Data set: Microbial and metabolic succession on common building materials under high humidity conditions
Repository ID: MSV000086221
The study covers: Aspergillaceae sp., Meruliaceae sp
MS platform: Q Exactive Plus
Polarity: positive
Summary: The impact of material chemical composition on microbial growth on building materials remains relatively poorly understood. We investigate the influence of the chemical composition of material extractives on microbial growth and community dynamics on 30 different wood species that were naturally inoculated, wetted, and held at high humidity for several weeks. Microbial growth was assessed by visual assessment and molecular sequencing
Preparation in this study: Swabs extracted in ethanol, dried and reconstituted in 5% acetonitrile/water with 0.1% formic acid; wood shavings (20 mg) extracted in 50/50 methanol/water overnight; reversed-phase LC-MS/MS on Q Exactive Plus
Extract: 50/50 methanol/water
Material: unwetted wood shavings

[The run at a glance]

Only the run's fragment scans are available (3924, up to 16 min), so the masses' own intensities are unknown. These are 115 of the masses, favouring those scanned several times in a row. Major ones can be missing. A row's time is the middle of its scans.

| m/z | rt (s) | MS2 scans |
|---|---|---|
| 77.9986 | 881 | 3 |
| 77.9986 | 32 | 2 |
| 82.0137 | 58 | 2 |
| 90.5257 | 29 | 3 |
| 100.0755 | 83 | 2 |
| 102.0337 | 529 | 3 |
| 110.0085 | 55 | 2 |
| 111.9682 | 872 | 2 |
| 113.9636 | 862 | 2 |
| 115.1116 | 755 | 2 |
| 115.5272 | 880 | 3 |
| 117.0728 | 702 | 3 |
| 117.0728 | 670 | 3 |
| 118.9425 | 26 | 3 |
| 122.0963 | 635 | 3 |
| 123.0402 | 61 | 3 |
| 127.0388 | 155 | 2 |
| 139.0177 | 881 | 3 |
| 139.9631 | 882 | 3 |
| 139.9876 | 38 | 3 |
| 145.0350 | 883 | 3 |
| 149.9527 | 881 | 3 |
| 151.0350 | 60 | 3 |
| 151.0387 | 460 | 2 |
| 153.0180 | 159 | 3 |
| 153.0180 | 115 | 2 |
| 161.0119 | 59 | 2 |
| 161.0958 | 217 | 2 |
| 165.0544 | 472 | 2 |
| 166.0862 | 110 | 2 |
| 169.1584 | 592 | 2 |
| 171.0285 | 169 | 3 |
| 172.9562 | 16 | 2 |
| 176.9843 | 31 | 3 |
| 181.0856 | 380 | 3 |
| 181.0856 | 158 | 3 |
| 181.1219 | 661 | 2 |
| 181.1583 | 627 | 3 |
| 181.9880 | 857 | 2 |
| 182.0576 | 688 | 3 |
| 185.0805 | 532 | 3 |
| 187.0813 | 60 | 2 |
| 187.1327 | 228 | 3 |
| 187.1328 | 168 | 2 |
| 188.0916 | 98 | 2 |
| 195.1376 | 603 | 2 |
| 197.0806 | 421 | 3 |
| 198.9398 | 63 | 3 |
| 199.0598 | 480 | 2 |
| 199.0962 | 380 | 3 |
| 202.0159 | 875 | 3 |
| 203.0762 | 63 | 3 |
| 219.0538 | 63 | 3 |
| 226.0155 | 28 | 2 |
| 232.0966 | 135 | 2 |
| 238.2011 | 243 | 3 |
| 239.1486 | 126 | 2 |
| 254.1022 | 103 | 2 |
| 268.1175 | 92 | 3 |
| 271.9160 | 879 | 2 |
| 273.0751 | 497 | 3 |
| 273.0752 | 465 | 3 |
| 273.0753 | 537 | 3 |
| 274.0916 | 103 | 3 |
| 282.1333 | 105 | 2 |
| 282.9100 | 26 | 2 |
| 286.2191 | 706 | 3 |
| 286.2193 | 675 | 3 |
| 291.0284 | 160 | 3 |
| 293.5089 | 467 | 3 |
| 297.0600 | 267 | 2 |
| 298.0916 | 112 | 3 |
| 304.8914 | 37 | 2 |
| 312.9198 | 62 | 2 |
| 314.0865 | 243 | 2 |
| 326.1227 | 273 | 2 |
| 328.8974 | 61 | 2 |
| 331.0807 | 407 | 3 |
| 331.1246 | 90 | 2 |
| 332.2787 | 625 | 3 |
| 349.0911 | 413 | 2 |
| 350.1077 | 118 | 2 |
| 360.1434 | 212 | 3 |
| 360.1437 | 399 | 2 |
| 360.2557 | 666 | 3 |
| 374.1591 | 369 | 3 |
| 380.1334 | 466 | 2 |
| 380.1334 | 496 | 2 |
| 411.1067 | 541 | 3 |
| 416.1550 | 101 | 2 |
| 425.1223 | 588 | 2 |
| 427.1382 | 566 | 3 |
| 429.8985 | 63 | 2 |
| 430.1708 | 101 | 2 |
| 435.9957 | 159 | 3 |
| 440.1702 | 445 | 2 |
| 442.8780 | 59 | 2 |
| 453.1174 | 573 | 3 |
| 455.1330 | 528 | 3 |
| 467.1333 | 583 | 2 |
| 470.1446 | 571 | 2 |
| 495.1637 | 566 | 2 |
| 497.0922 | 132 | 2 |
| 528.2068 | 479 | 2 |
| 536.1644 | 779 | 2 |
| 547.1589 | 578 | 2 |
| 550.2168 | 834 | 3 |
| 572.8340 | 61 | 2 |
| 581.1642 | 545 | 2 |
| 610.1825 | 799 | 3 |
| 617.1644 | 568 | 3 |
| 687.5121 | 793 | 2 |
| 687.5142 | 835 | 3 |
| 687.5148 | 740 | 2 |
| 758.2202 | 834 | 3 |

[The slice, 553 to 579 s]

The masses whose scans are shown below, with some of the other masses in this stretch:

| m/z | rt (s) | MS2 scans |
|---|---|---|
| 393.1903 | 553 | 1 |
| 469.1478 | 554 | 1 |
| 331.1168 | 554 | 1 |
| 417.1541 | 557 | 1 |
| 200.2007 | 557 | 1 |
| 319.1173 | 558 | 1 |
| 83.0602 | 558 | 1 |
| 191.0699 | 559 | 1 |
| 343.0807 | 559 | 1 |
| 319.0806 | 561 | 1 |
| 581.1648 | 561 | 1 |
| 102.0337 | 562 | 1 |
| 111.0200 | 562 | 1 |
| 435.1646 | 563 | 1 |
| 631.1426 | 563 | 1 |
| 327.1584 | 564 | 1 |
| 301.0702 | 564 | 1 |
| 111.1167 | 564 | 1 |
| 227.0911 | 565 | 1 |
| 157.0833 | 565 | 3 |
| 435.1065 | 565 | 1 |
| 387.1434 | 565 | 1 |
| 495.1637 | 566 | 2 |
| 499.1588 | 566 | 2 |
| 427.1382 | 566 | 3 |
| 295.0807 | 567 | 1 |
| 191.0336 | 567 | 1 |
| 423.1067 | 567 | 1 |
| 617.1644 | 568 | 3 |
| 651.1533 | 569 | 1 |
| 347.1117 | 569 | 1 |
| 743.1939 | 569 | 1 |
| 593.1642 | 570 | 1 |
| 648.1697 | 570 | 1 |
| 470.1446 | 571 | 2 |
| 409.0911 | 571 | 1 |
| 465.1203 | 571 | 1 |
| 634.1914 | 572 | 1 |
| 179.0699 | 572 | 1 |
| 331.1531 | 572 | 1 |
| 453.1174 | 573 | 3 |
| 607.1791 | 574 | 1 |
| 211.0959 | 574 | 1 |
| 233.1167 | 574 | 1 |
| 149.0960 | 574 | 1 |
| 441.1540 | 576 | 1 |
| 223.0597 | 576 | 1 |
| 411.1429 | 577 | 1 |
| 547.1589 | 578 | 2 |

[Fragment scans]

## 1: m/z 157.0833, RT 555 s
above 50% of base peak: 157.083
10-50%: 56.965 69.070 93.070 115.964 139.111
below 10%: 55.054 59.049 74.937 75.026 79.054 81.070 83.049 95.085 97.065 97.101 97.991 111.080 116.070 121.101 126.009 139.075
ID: Composition C6H14NaO3+; not identified further. This ion alone may not settle the call.

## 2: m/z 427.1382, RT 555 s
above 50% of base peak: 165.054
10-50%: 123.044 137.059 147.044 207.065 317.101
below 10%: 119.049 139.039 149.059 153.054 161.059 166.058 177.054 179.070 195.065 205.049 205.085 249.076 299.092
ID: Likely formula C23H22O8 ([M+H]+, ion C23H23O8+). Estimated probability 0.97.
Peak formulas, by exact mass:
317.101: C17H17O6+ (loss of C6H6O2)
299.092: C17H15O5+ (loss of C6H8O3)
207.065: C11H11O4+
205.049: C11H9O4+
195.065: C10H11O4+
177.054: C10H9O3+
165.054: C9H9O3+
153.054: C8H9O3+
147.044: C9H7O2+
139.039: C7H7O3+
137.059: C8H9O2+
123.044: C7H7O2+

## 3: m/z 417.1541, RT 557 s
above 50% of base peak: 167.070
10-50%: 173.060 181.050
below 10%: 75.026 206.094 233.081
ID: Composition C22H25O8+; not identified further. Estimated probability 0.99. Likely class: Furanoid lignans.
Ranked candidates for C22H26O9 [M+H-H2O]+:
Ciwujiatone, COc1cc(C(=O)C2COC(c3cc(OC)c(O)c(OC)c3)C2CO)cc(OC)c1O (0.34)
something else (0.66)
Peak formulas, by exact mass:
233.081: C13H13O4+ (loss of C9H12O4)
181.050: C9H9O4+
173.060: C11H9O2+
167.070: C9H11O3+

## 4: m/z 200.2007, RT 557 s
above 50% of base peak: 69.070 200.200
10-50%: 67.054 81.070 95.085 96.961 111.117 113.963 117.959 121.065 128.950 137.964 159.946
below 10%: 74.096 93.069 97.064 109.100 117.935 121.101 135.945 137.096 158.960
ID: Likely formula C12H25NO ([M+H]+, ion C12H26NO+). Estimated probability 0.72.
Peak formulas, by exact mass:
200.200: C12H26NO+ precursor
111.117: C8H15+ (loss of C4H11NO)
109.100: C8H13+
97.064: C6H9O+
95.085: C7H11+
93.069: C7H9+
81.070: C6H9+
74.096: C4H12N+ (loss of C8H14O)
69.070: C5H9+ (loss of C7H17NO)
67.054: C5H7+

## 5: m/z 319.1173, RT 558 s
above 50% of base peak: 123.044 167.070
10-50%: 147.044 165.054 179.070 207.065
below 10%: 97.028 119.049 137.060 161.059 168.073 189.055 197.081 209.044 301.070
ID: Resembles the [M+H]+ spectrum of 3`,4,4`,5,7-Pentahydroxyflavan (Oc1cc(O)c2c(c1)OC(c1ccc(O)c(O)c1)CC2O, m/z 291.0863); the precursor differs by +C2H4. Ion C17H19O6+, neutral C17H18O6. The link is tentative.
Peak formulas, by exact mass:
207.065: C11H11O4+ (loss of C6H8O2)
189.055: C11H9O3+ (loss of C6H10O3)
179.070: C10H11O3+ (loss of C7H8O3)
167.070: C9H11O3+ (loss of C8H8O3)
165.054: C9H9O3+ (loss of C8H10O3)
161.059: C10H9O2+ (loss of C7H10O4)
147.044: C9H7O2+ (loss of C8H12O4)
137.060: C8H9O2+ (loss of C9H10O4)
123.044: C7H7O2+ (loss of C10H12O4)
119.049: C8H7O+
97.028: C5H5O2+

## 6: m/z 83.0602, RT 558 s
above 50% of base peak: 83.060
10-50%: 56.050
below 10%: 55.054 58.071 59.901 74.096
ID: Likely formula C4H6N2 ([M+H]+, ion C4H7N2+). Estimated probability 0.99.
Ranked candidates for C4H6N2 [M+H]+:
Fomepizole, Cc1cn[nH]c1 (0.38)
4-methylimidazole, Cc1cnc[nH]1 (0.08)
1-Methylimidazole, Cn1ccnc1 (0.05)
something else (0.49)
Peak formulas, by exact mass:
83.060: C4H7N2+ precursor
56.050: C3H6N+ (loss of HCN)

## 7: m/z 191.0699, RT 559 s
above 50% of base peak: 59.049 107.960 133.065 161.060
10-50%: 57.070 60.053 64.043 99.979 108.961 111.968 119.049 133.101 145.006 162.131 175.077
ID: Composition C11H11O3+; not identified further. Estimated probability 1.00.
Peak formulas, by exact mass:
161.060: C10H9O2+ (loss of CH2O)
133.065: C9H9O+ (loss of C2H2O2)
119.049: C8H7O+ (loss of C3H4O2)
59.049: C3H7O+ (loss of C8H4O2)

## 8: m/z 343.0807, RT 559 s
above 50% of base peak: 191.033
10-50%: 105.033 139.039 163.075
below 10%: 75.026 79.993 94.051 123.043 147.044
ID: Likely formula C18H14O7 ([M+H]+, ion C18H15O7+). Estimated probability 0.96. Likely class: Flavonoids.
Ranked candidates for C18H14O7 [M+H]+:
O=c1ccc2c(O)cc3c(c2o1)CC(O)C(c1ccc(O)c(O)c1)O3 (0.10)
Phyllocoumarin, O=c1ccc2c3c(c(O)cc2o1)CC(O)C(c1ccc(O)c(O)c1)O3 (0.05)
O=c1ccoc2cc(O)c3c(c12)OC(c1ccc(O)c(O)c1)C(O)C3 (0.04)
something else (0.81)
Peak formulas, by exact mass:
191.033: C10H7O4+ (loss of C8H8O3)
163.075: C10H11O2+ (loss of C8H4O5)
147.044: C9H7O2+ (loss of C9H8O5)
139.039: C7H7O3+
123.043: C7H7O2+
105.033: C7H5O+

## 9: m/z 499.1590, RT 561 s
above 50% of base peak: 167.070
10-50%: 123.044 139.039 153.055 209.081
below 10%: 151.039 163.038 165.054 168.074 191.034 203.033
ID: Composition C26H27O10+; not identified further. Estimated probability 1.00.
Peak formulas, by exact mass:
209.081: C11H13O4+
191.034: C10H7O4+
167.070: C9H11O3+
165.054: C9H9O3+
163.038: C9H7O3+
153.055: C8H9O3+
151.039: C8H7O3+
139.039: C7H7O3+
123.044: C7H7O2+

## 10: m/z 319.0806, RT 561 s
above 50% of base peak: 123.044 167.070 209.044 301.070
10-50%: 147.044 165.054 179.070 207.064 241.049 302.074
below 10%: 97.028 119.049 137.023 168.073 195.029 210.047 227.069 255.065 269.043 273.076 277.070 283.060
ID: Likely formula C16H14O7 ([M+H]+, ion C16H15O7+). Estimated probability 0.96.
Peak formulas, by exact mass:
301.070: C16H13O6+ (loss of H2O)
283.060: C16H11O5+ (loss of 2 H2O)
277.070: C14H13O6+ (loss of C2H2O)
273.076: C15H13O5+ (loss of CH2O2)
269.043: C15H9O5+
255.065: C15H11O4+ (loss of CH2O2 + H2O)
241.049: C14H9O4+ (loss of C2H6O3)
227.069: C14H11O3+ (loss of C2H4O4)
209.044: C10H9O5+ (loss of C6H6O2)
207.064: C11H11O4+ (loss of C5H4O3)
179.070: C10H11O3+ (loss of C6H4O4)
167.070: C9H11O3+ (loss of C7H4O4)
165.054: C9H9O3+ (loss of C7H6O4)
147.044: C9H7O2+ (loss of C7H8O5)
137.023: C7H5O3+ (loss of C9H10O4)
123.044: C7H7O2+ (loss of C9H8O5)
97.028: C5H5O2+

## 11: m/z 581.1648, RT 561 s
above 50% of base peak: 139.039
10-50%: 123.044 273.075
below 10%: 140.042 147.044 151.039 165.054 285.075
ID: Composition C30H29O12+; not identified further. Estimated probability 0.99. Likely class: Flavonoids.
Peak formulas, by exact mass:
273.075: C15H13O5+
165.054: C9H9O3+
147.044: C9H7O2+
139.039: C7H7O3+
123.044: C7H7O2+

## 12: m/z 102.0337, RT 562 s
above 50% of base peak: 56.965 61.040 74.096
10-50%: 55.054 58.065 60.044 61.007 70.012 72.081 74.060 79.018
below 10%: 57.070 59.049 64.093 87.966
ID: No confident match or formula.

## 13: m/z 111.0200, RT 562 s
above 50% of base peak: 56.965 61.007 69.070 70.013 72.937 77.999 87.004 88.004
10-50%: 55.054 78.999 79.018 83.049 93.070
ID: Unknown.

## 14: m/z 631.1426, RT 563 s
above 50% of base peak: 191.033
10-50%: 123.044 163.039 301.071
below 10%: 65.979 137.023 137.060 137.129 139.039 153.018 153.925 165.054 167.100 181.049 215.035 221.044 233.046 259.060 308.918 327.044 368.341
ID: Tentative composition C33H27O13+. Estimated probability 0.53.
Ranked candidates for C33H26O13 [M+H]+:
O=c1ccc2c3c(c(O)cc2o1)C(c1c(O)cc(O)c2c1OC(c1ccc(O)c(O)c1)C(O)C2)C(O)C(c1ccc(O)c(O)c1)O3 (0.35)
something else (0.65)
Peak formulas, by exact mass:
301.071: C16H13O6+
259.060: C14H11O5+
221.044: C11H9O5+
191.033: C10H7O4+
181.049: C9H9O4+
165.054: C9H9O3+
163.039: C9H7O3+
153.018: C7H5O4+
139.039: C7H7O3+
137.060: C8H9O2+
137.023: C7H5O3+
123.044: C7H7O2+

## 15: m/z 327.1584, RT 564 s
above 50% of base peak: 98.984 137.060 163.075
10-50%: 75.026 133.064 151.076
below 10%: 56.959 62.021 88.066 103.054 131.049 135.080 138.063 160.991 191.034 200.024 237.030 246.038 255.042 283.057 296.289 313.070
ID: Composition C20H23O4+; not identified further. Estimated probability 1.00.
Peak formulas, by exact mass:
191.034: C10H7O4+ (loss of C10H16)
163.075: C10H11O2+ (loss of C10H12O2)
151.076: C9H11O2+ (loss of C11H12O2)
137.060: C8H9O2+ (loss of C12H14O2)
135.080: C9H11O+ (loss of C11H12O3)
133.064: C9H9O+ (loss of C11H14O3)
131.049: C9H7O+ (loss of C11H16O3)

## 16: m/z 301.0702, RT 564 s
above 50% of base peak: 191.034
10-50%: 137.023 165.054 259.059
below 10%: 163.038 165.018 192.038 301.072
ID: Composition C16H13O6+; not identified further. Estimated probability 1.00.
Peak formulas, by exact mass:
301.072: C16H13O6+ precursor
259.059: C14H11O5+ (loss of C2H2O)
191.034: C10H7O4+ (loss of C6H6O2)
165.054: C9H9O3+ (loss of C7H4O3)
163.038: C9H7O3+ (loss of C7H6O3)
137.023: C7H5O3+ (loss of C9H8O3)

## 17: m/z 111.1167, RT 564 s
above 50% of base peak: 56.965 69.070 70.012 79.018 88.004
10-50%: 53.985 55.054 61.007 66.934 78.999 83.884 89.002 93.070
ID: Composition C8H15+; not identified further. May be an in-source fragment. Much of the strong signal is not assigned to this ion.

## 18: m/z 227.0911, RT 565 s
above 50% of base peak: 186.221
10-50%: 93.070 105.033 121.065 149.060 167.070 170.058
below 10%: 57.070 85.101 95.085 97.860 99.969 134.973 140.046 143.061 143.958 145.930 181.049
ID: Likely formula C11H14O5 ([M+H]+, ion C11H15O5+). Estimated probability 0.93.
Peak formulas, by exact mass:
181.049: C9H9O4+ (loss of C2H6O)
170.058: C8H10O4+•
167.070: C9H11O3+ (loss of C2H4O2)
149.060: C9H9O2+ (loss of C2H6O3)
121.065: C8H9O+ (loss of C3H6O4)
105.033: C7H5O+ (loss of C4H10O4)
95.085: C7H11+ (loss of C4H4O5)
93.070: C7H9+ (loss of C4H6O5)
57.070: C4H9+ (loss of C7H6O5)

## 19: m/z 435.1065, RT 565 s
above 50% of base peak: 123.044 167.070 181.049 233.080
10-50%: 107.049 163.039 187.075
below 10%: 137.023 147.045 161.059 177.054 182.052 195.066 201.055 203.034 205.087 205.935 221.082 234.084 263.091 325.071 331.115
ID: Tentative composition C24H19O8+. Estimated probability 0.73.
Ranked candidates for C24H20O9 [M+H-H2O]+:
Cinchonain-Ib, O=C1CC(c2ccc(O)c(O)c2)c2c(cc(O)c3c2OC(c2ccc(O)c(O)c2)C(O)C3)O1 (0.10)
something else (0.90)
Peak formulas, by exact mass:
325.071: C18H13O6+ (loss of C6H6O2)
233.080: C13H13O4+
203.034: C11H7O4+
201.055: C12H9O3+
187.075: C12H11O2+
181.049: C9H9O4+
177.054: C10H9O3+
167.070: C9H11O3+
163.039: C9H7O3+
161.059: C10H9O2+
147.045: C9H7O2+
137.023: C7H5O3+
123.044: C7H7O2+
107.049: C7H7O+

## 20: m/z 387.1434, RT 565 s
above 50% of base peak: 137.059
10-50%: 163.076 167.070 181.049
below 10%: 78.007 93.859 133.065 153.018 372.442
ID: Likely formula C21H22O7 ([M+H]+, ion C21H23O7+). Estimated probability 0.81.
Ranked candidates for C21H22O7 [M+H]+:
COc1cc(CC2COC(=O)C2=Cc2cc(OC)c(O)c(OC)c2)ccc1O (0.10)
something else (0.90)
Peak formulas, by exact mass:
181.049: C9H9O4+
167.070: C9H11O3+
163.076: C10H11O2+
153.018: C7H5O4+
137.059: C8H9O2+
133.065: C9H9O+

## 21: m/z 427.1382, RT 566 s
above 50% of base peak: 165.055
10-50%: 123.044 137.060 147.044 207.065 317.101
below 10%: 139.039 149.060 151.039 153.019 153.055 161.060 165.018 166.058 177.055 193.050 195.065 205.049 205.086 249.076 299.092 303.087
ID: Composition C23H23O8+; not identified further. Estimated probability 0.97.
Peak formulas, by exact mass:
317.101: C17H17O6+ (loss of C6H6O2)
303.087: C16H15O6+ (loss of C7H8O2)
207.065: C11H11O4+
195.065: C10H11O4+
177.055: C10H9O3+
165.055: C9H9O3+
153.019: C7H5O4+
151.039: C8H7O3+
147.044: C9H7O2+
139.039: C7H7O3+
137.060: C8H9O2+
123.044: C7H7O2+

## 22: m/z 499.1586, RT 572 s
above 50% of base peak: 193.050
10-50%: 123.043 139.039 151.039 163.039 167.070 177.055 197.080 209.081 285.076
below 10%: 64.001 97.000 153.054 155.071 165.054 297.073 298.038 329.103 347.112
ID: Likely formula C26H26O10 ([M+H]+, ion C26H27O10+). Estimated probability 0.94. Likely class: Flavonoids.
Ranked candidates for C26H26O10 [M+H]+:
COc1cc(C2Oc3cc4c(c(O)c3CC2O)CC(O)C(c2ccc(O)c(O)c2)O4)cc(OC)c1O (in silico) (0.04)
Phylloflavan, O=C(CC(O)CCc1ccc(O)c(O)c1)OC1Cc2c(O)cc(O)cc2OC1c1ccc(O)c(O)c1 (0.04)
COc1cc(C2Oc3cc(O)c4c(c3CC2O)OC(c2ccc(O)c(O)c2)C(O)C4)cc(OC)c1O (in silico) (0.03)
something else (0.89)
Peak formulas, by exact mass:
347.112: C18H19O7+ (loss of C8H8O3)
285.076: C16H13O5+
209.081: C11H13O4+
197.080: C10H13O4+
193.050: C10H9O4+
177.055: C10H9O3+
167.070: C9H11O3+
165.054: C9H9O3+
163.039: C9H7O3+
155.071: C8H11O3+
153.054: C8H9O3+
151.039: C8H7O3+
139.039: C7H7O3+
123.043: C7H7O2+

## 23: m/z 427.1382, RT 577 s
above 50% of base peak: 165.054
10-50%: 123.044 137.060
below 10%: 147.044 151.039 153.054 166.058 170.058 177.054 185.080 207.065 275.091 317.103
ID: Composition C23H23O8+; not identified further. Estimated probability 0.97.
Peak formulas, by exact mass:
317.103: C17H17O6+ (loss of C6H6O2)
275.091: C15H15O5+ (loss of C8H8O3)
207.065: C11H11O4+
185.080: C9H13O4+
165.054: C9H9O3+
153.054: C8H9O3+
151.039: C8H7O3+
147.044: C9H7O2+
137.060: C8H9O2+
123.044: C7H7O2+

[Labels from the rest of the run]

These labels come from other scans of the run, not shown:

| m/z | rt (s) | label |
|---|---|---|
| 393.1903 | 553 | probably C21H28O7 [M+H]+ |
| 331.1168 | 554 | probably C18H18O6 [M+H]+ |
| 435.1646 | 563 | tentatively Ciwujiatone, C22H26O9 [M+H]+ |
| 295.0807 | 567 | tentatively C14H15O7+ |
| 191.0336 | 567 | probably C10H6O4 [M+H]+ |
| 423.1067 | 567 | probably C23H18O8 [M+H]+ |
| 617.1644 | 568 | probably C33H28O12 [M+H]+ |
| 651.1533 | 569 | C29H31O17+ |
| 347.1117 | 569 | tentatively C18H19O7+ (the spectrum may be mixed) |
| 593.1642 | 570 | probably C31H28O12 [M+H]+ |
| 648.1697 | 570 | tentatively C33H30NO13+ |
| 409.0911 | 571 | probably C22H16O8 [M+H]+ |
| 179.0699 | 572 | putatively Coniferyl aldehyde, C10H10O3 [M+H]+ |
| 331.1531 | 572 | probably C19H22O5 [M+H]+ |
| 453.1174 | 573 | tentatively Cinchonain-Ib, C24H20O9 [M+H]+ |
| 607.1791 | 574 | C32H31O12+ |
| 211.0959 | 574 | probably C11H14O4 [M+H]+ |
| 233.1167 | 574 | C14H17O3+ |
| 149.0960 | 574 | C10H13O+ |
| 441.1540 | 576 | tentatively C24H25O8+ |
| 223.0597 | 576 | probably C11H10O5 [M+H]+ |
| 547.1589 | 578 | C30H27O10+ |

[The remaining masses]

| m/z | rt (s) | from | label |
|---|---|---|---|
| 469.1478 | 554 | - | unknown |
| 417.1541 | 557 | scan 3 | C22H25O8+ |
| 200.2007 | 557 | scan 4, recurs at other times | probably C12H25NO [M+H]+ (perhaps background, or a peak's tail) |
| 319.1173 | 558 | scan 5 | probably C17H18O6 [M+H]+ |
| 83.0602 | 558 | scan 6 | probably C4H6N2 [M+H]+ |
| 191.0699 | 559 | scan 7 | C11H11O3+ |
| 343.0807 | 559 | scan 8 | probably C18H14O7 [M+H]+ |
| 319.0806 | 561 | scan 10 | probably C16H14O7 [M+H]+ |
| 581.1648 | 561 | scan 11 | C30H29O12+ |
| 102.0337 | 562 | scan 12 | unknown |
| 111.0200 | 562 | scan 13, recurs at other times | unknown (perhaps background, or a peak's tail) |
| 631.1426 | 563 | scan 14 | tentatively C33H27O13+ |
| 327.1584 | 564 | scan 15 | C20H23O4+ |
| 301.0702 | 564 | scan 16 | C16H13O6+ |
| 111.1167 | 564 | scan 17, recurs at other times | probably C8H15+ (the spectrum may be mixed) (perhaps background, or a peak's tail) |
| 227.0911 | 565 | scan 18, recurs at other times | probably C11H14O5 [M+H]+ (perhaps background, or a peak's tail) |
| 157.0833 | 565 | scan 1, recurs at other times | probably C6H14NaO3+ (perhaps background, or a peak's tail) |
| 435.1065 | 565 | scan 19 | tentatively C24H19O8+ |
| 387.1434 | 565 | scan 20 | probably C21H22O7 [M+H]+ |
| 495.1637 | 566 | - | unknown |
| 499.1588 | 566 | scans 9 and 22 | probably C26H26O10 [M+H]+ |
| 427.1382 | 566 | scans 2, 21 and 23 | probably C23H22O8 [M+H]+ |
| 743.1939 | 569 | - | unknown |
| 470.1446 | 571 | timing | probably [M+NH4]+ of the molecule that gives 453.1174 (tentatively Cinchonain-Ib) |
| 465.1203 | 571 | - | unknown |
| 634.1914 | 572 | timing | probably [M+NH4]+ of the molecule that gives 617.1644 (C33H28O12) |
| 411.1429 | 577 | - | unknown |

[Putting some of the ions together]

- At 568 s, 2 masses probably come from one molecule, C33H28O12: 617.1644 [M+H]+ and 634.1914 [M+NH4]+.
- At 573 s, 2 masses probably come from one molecule, tentatively Cinchonain-Ib (C24H20O9): 453.1174 [M+H]+ and 470.1446 [M+NH4]+.